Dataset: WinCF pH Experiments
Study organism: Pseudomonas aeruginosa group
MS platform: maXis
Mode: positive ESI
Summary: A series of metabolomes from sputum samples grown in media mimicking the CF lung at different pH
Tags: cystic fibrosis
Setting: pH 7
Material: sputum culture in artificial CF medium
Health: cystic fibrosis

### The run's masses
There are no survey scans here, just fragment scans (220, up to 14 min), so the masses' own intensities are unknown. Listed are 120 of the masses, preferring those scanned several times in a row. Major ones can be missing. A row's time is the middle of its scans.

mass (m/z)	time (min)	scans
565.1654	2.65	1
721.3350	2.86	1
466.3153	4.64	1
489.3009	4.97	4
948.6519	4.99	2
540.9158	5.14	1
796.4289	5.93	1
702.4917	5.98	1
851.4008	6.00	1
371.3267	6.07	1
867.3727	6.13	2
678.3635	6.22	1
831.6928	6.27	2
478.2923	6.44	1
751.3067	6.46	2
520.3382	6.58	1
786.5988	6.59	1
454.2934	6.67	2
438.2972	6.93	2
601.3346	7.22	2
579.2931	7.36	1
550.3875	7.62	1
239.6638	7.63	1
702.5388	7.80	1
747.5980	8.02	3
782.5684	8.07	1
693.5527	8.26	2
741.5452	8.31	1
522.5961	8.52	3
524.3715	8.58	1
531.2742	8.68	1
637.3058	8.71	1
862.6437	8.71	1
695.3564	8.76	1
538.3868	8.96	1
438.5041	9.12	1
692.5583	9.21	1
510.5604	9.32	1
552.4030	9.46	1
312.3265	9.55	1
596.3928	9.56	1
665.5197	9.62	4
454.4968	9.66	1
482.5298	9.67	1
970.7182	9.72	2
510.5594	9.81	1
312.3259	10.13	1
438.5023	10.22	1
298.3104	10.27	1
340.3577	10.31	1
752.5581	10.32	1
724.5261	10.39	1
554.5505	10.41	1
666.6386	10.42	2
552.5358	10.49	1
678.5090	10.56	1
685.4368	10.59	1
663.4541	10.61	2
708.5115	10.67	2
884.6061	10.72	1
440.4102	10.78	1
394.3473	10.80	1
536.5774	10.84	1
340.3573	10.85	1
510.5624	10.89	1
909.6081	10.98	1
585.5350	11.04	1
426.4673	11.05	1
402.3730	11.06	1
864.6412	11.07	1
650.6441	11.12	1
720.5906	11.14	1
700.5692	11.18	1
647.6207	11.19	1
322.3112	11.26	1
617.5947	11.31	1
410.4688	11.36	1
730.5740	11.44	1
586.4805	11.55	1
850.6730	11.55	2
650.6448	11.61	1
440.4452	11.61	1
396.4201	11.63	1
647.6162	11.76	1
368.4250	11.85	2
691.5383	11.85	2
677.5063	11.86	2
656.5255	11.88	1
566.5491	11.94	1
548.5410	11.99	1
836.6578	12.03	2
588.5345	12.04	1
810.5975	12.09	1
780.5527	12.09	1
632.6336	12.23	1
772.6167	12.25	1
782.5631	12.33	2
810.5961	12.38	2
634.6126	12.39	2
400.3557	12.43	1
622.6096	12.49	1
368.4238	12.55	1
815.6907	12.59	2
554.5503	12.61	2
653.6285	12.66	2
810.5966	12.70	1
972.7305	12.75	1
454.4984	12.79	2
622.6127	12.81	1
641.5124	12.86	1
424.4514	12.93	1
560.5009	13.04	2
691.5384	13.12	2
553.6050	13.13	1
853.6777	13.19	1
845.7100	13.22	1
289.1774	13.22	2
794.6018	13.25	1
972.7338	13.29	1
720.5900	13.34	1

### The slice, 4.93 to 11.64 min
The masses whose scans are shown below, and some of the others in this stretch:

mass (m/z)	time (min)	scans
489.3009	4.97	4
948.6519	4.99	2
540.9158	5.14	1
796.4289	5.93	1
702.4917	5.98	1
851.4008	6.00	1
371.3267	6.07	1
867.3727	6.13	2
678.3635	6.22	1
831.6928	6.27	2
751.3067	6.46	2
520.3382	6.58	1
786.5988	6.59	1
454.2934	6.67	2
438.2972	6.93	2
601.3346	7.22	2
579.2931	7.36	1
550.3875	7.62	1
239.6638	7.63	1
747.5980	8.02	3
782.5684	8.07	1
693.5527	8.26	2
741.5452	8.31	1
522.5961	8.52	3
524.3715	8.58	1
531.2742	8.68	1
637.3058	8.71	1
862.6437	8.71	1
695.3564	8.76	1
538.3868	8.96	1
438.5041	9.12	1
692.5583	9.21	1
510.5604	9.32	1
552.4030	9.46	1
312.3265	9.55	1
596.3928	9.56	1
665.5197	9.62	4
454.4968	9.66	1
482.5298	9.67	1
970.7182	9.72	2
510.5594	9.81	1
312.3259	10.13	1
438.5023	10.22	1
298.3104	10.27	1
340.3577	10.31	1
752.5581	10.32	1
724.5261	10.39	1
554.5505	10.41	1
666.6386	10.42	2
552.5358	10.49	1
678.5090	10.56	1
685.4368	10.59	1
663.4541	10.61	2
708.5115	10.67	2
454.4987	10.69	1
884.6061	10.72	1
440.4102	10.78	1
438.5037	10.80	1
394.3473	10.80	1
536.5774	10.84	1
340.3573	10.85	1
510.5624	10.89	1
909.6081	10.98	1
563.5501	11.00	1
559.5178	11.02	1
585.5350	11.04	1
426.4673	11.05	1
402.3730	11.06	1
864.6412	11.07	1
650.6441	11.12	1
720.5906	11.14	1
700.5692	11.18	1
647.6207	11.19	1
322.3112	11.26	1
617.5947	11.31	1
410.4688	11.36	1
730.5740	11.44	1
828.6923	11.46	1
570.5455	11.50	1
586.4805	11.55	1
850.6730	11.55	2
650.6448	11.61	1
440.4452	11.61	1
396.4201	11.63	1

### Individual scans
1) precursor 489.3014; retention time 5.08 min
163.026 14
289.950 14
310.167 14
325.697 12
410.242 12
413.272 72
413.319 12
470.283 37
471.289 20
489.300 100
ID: Neutral losses: H2O to 471.289.

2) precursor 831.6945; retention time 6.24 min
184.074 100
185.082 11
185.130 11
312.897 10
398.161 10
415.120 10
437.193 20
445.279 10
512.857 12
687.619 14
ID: Best ion formula, uncertain: C47H96N2O7P+. Confidence 0.65.

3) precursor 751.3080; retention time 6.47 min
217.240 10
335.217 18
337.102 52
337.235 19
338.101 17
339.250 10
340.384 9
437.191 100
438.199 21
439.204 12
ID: Ranked ion formulas (unconfirmed): C40H51N2O8S2+ 0.22.

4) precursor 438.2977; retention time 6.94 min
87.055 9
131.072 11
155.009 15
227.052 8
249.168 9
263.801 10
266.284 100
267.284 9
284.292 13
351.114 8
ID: A weak lead: LPE O-16:1, C21H44NO6P, [M+H]+. Confidence 0.58.

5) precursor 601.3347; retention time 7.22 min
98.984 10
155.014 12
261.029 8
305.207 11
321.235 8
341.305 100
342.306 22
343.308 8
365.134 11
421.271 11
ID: Neutral losses: C6H12O6 to 421.271. A weak lead: LPI 18:0, C27H53O12P, [M+H]+. Confidence 0.50.

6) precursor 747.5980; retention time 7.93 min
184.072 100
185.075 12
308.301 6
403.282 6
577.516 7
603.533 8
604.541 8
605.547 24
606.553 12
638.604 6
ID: Best ion formula, uncertain: C41H84N2O7P+. A better scan would help confirm this. Confidence 0.70.

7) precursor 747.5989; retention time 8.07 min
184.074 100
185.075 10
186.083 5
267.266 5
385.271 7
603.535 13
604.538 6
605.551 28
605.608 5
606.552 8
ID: A weak lead: SM 36:1;O3, C41H83N2O7P, [M+H]+. A better scan would help confirm this. Confidence 0.66.

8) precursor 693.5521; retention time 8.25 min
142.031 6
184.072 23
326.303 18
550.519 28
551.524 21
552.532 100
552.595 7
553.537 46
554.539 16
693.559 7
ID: Ion formula C37H78N2O7P+; adduct and structure open. Confidence 0.98.

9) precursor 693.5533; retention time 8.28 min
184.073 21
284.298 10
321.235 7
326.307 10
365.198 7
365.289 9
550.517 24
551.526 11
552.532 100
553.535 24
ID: Neutral losses: C2H8NO4P to 552.532. Best ion formula, uncertain: C37H78N2O7P+. Confidence 0.60.

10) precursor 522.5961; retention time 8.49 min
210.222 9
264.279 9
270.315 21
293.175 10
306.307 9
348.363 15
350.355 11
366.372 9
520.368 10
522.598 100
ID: Best ion formula, uncertain: C36H76N+.

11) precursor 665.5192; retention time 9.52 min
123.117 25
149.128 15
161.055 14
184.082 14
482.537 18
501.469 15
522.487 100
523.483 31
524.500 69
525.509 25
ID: Neutral losses: C2H8NO4P to 524.500. Small ions: 149.128 C6H17N2O2+, 123.117 C9H15+.

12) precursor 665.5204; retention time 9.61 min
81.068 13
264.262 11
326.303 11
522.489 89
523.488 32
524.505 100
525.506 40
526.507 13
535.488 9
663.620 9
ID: A weak lead: PE O-30:1, C35H70NO7P, [M+NH4]+. Confidence 0.58.

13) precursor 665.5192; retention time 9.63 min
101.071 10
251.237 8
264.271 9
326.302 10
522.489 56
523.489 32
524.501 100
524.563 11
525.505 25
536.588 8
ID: Neutral losses: C2H8NO4P to 524.501. Small ions: 101.071 C4H9N2O+.

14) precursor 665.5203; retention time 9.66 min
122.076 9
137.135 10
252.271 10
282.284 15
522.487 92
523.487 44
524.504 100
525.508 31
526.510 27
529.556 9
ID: Not annotated.

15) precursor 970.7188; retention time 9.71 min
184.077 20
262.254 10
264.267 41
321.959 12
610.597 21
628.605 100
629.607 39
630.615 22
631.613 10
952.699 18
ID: A weak lead: Hex2Cer 42:3;O2, C54H99NO13, [M+H]+. Confidence 0.52.

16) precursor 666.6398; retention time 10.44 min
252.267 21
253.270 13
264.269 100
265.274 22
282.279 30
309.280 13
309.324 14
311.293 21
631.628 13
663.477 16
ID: Probably Cer 42:1;O3, C42H83NO4, as [M+H]+. Confidence 0.75.

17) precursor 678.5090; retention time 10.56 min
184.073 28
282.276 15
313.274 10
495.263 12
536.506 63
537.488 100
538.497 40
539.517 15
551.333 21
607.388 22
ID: Ion formula C36H73NO8P+; adduct and structure open. Confidence 0.93. Class: Glycerophospholipids.

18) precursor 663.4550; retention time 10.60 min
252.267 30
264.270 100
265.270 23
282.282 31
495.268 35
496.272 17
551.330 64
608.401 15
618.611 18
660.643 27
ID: Ion formula C42H64O4P+; adduct and structure open. A better scan would help confirm this. Some main peaks are unassigned, so the spectrum may be mixed.

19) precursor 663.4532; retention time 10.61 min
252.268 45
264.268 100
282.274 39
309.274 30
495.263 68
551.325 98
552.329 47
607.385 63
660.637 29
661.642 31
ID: Ion formula C42H64O4P+; adduct and structure open. Some main peaks are unassigned, so the spectrum may be mixed.

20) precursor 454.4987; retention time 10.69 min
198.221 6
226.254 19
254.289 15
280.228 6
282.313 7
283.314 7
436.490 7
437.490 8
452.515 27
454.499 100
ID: Ion formula C30H64NO+; adduct and structure open. A better scan would help confirm this.

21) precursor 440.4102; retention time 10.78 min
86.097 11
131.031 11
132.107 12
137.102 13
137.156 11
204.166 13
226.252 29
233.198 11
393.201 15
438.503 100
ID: Best ion formula, uncertain: C27H54NO3+. Some main peaks are unassigned, so the spectrum may be mixed.

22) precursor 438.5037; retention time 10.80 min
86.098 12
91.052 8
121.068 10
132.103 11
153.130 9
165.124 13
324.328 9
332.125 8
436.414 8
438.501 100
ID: Best ion formula, uncertain: C30H64N+.

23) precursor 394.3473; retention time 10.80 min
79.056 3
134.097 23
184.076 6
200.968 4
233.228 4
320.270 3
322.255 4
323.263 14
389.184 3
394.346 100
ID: Ion formula C28H44N+; adduct and structure open. A better scan would help confirm this.

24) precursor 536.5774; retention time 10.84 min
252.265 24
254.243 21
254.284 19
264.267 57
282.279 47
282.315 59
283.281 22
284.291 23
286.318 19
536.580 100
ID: Ranked ion formulas (unconfirmed): C36H74NO+ 0.35.

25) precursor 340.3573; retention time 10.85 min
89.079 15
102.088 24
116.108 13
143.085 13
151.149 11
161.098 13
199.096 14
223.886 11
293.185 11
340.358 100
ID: Best ion formula, uncertain: C22H46NO+. A better scan would help confirm this.

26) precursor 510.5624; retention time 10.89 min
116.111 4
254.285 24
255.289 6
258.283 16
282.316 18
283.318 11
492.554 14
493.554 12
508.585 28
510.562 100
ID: Neutral losses: H2O to 492.554. Best ion formula, uncertain: C34H72NO+. A better scan would help confirm this.

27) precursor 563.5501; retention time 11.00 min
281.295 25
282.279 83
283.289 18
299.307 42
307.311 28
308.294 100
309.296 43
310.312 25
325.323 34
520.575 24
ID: Ion formula C36H71N2O2+; adduct and structure open. Confidence 0.90.

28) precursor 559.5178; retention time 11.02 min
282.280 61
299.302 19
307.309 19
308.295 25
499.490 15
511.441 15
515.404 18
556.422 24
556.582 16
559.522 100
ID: No confident match or formula.

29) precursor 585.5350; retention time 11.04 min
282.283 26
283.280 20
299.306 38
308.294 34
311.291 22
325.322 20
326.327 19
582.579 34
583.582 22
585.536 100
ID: Best ion formula, uncertain: C36H70N2NaO2+. Another ion of the same compound would help confirm this.

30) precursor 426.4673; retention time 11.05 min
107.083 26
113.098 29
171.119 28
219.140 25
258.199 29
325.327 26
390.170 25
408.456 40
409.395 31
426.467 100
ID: Neutral losses: H2O to 408.456. Best ion formula, uncertain: C28H60NO+. Some main peaks are unassigned, so the spectrum may be mixed.

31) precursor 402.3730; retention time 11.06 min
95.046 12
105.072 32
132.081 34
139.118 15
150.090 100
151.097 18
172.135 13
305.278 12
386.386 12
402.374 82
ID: Best ion formula, uncertain: C27H48NO+.

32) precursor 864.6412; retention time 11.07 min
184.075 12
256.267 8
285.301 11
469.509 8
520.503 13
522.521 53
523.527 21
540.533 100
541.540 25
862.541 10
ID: Likely formula C46H89NO13 ([M+H]+, ion C46H90NO13+). Confidence 0.92.

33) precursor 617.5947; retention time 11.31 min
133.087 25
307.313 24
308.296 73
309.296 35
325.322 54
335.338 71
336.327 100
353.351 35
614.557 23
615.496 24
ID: Best ion formula, uncertain: C40H77N2O2+.

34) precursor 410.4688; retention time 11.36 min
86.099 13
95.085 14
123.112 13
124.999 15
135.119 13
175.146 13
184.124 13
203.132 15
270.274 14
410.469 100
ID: Best ion formula, uncertain: C28H60N+. A better scan would help confirm this. Some main peaks are unassigned, so the spectrum may be mixed.

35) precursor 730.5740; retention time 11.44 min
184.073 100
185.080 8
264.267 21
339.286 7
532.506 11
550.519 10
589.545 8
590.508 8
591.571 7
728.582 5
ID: Best ion formula, uncertain: C41H81NO7P+. Confidence 0.83.

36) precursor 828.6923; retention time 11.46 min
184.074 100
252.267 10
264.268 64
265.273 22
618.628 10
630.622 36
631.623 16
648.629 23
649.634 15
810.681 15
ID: Tentative: HexCer 42:1;O3 (C48H93NO9, [M+H]+).

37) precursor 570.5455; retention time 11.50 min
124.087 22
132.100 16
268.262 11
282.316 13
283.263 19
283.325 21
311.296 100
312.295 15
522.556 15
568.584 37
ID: Best ion formula, uncertain: C35H72NO4+. Confidence 0.60.

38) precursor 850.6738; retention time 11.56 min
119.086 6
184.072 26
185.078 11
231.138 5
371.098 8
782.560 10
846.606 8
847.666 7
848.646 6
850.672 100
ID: Small ions: 119.086 C9H11+.

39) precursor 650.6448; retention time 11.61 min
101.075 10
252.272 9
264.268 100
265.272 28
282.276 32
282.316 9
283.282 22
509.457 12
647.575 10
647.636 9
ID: Likely formula C42H83NO3 ([M+H]+, ion C42H84NO3+).

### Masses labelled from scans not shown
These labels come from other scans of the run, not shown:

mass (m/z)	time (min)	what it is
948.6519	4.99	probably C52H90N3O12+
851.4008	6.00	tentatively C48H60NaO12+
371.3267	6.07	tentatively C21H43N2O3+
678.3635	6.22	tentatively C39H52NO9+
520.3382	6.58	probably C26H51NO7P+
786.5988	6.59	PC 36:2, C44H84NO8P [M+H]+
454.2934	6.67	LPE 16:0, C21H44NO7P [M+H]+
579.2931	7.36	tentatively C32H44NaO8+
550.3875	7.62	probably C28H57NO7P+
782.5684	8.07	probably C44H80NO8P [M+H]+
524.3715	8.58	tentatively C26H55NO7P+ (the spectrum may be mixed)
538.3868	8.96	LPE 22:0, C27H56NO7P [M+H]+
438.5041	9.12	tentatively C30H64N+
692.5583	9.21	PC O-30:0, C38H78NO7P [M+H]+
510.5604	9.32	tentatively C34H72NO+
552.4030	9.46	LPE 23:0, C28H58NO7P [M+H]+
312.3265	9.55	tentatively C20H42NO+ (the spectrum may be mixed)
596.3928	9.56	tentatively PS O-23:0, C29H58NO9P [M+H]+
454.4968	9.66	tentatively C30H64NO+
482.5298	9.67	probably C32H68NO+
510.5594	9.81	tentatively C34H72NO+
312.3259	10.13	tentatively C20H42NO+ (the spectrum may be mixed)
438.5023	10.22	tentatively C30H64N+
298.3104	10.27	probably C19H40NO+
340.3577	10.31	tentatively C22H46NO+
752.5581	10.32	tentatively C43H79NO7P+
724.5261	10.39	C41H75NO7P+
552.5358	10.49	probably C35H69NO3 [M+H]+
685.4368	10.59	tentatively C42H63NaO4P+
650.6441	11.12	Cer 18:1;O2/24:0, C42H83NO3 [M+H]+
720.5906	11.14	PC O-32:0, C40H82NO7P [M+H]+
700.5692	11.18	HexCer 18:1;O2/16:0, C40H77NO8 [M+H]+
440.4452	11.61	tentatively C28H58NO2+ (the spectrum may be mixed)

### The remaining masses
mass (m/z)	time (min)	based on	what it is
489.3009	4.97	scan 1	unassigned
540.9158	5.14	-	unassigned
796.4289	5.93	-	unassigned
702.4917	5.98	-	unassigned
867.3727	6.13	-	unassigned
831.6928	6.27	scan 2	tentatively C47H96N2O7P+
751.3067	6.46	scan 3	unassigned
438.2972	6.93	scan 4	tentatively LPE O-16:1, C21H44NO6P [M+H]+
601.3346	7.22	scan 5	tentatively LPI 18:0, C27H53O12P [M+H]+
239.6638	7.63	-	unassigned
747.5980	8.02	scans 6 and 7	tentatively SM 36:1;O3, C41H83N2O7P [M+H]+
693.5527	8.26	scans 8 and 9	C37H78N2O7P+
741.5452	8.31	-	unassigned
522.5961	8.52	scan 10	tentatively C36H76N+
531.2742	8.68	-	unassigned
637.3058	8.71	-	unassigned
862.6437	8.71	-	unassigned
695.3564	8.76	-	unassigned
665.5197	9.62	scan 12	tentatively PE O-30:1, C35H70NO7P [M+NH4]+
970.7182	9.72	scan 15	tentatively Hex2Cer 42:3;O2, C54H99NO13 [M+H]+
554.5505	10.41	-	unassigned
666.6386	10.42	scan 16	likely Cer 42:1;O3, C42H83NO4 [M+H]+
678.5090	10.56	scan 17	C36H73NO8P+
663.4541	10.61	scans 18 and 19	probably C42H64O4P+ (the spectrum may be mixed)
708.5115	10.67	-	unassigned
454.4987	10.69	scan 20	probably C30H64NO+
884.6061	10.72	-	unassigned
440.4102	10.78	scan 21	tentatively C27H54NO3+ (the spectrum may be mixed)
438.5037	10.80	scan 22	tentatively C30H64N+
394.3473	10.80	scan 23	probably C28H44N+
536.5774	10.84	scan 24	unassigned
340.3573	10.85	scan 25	tentatively C22H46NO+
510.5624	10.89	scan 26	tentatively C34H72NO+
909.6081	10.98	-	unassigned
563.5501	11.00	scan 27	C36H71N2O2+
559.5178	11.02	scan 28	unassigned
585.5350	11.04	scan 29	tentatively C36H70N2NaO2+
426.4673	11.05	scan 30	tentatively C28H60NO+ (the spectrum may be mixed)
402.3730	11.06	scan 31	tentatively C27H48NO+
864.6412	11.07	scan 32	probably C46H89NO13 [M+H]+
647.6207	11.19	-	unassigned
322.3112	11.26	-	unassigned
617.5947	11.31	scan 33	tentatively C40H77N2O2+
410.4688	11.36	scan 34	tentatively C28H60N+ (the spectrum may be mixed)
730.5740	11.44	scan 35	tentatively C41H81NO7P+
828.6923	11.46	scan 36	tentatively HexCer 42:1;O3 or an isomer, C48H93NO9 [M+H]+
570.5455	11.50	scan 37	tentatively C35H72NO4+
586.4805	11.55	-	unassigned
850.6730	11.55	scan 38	unassigned
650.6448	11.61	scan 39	probably C42H83NO3 [M+H]+
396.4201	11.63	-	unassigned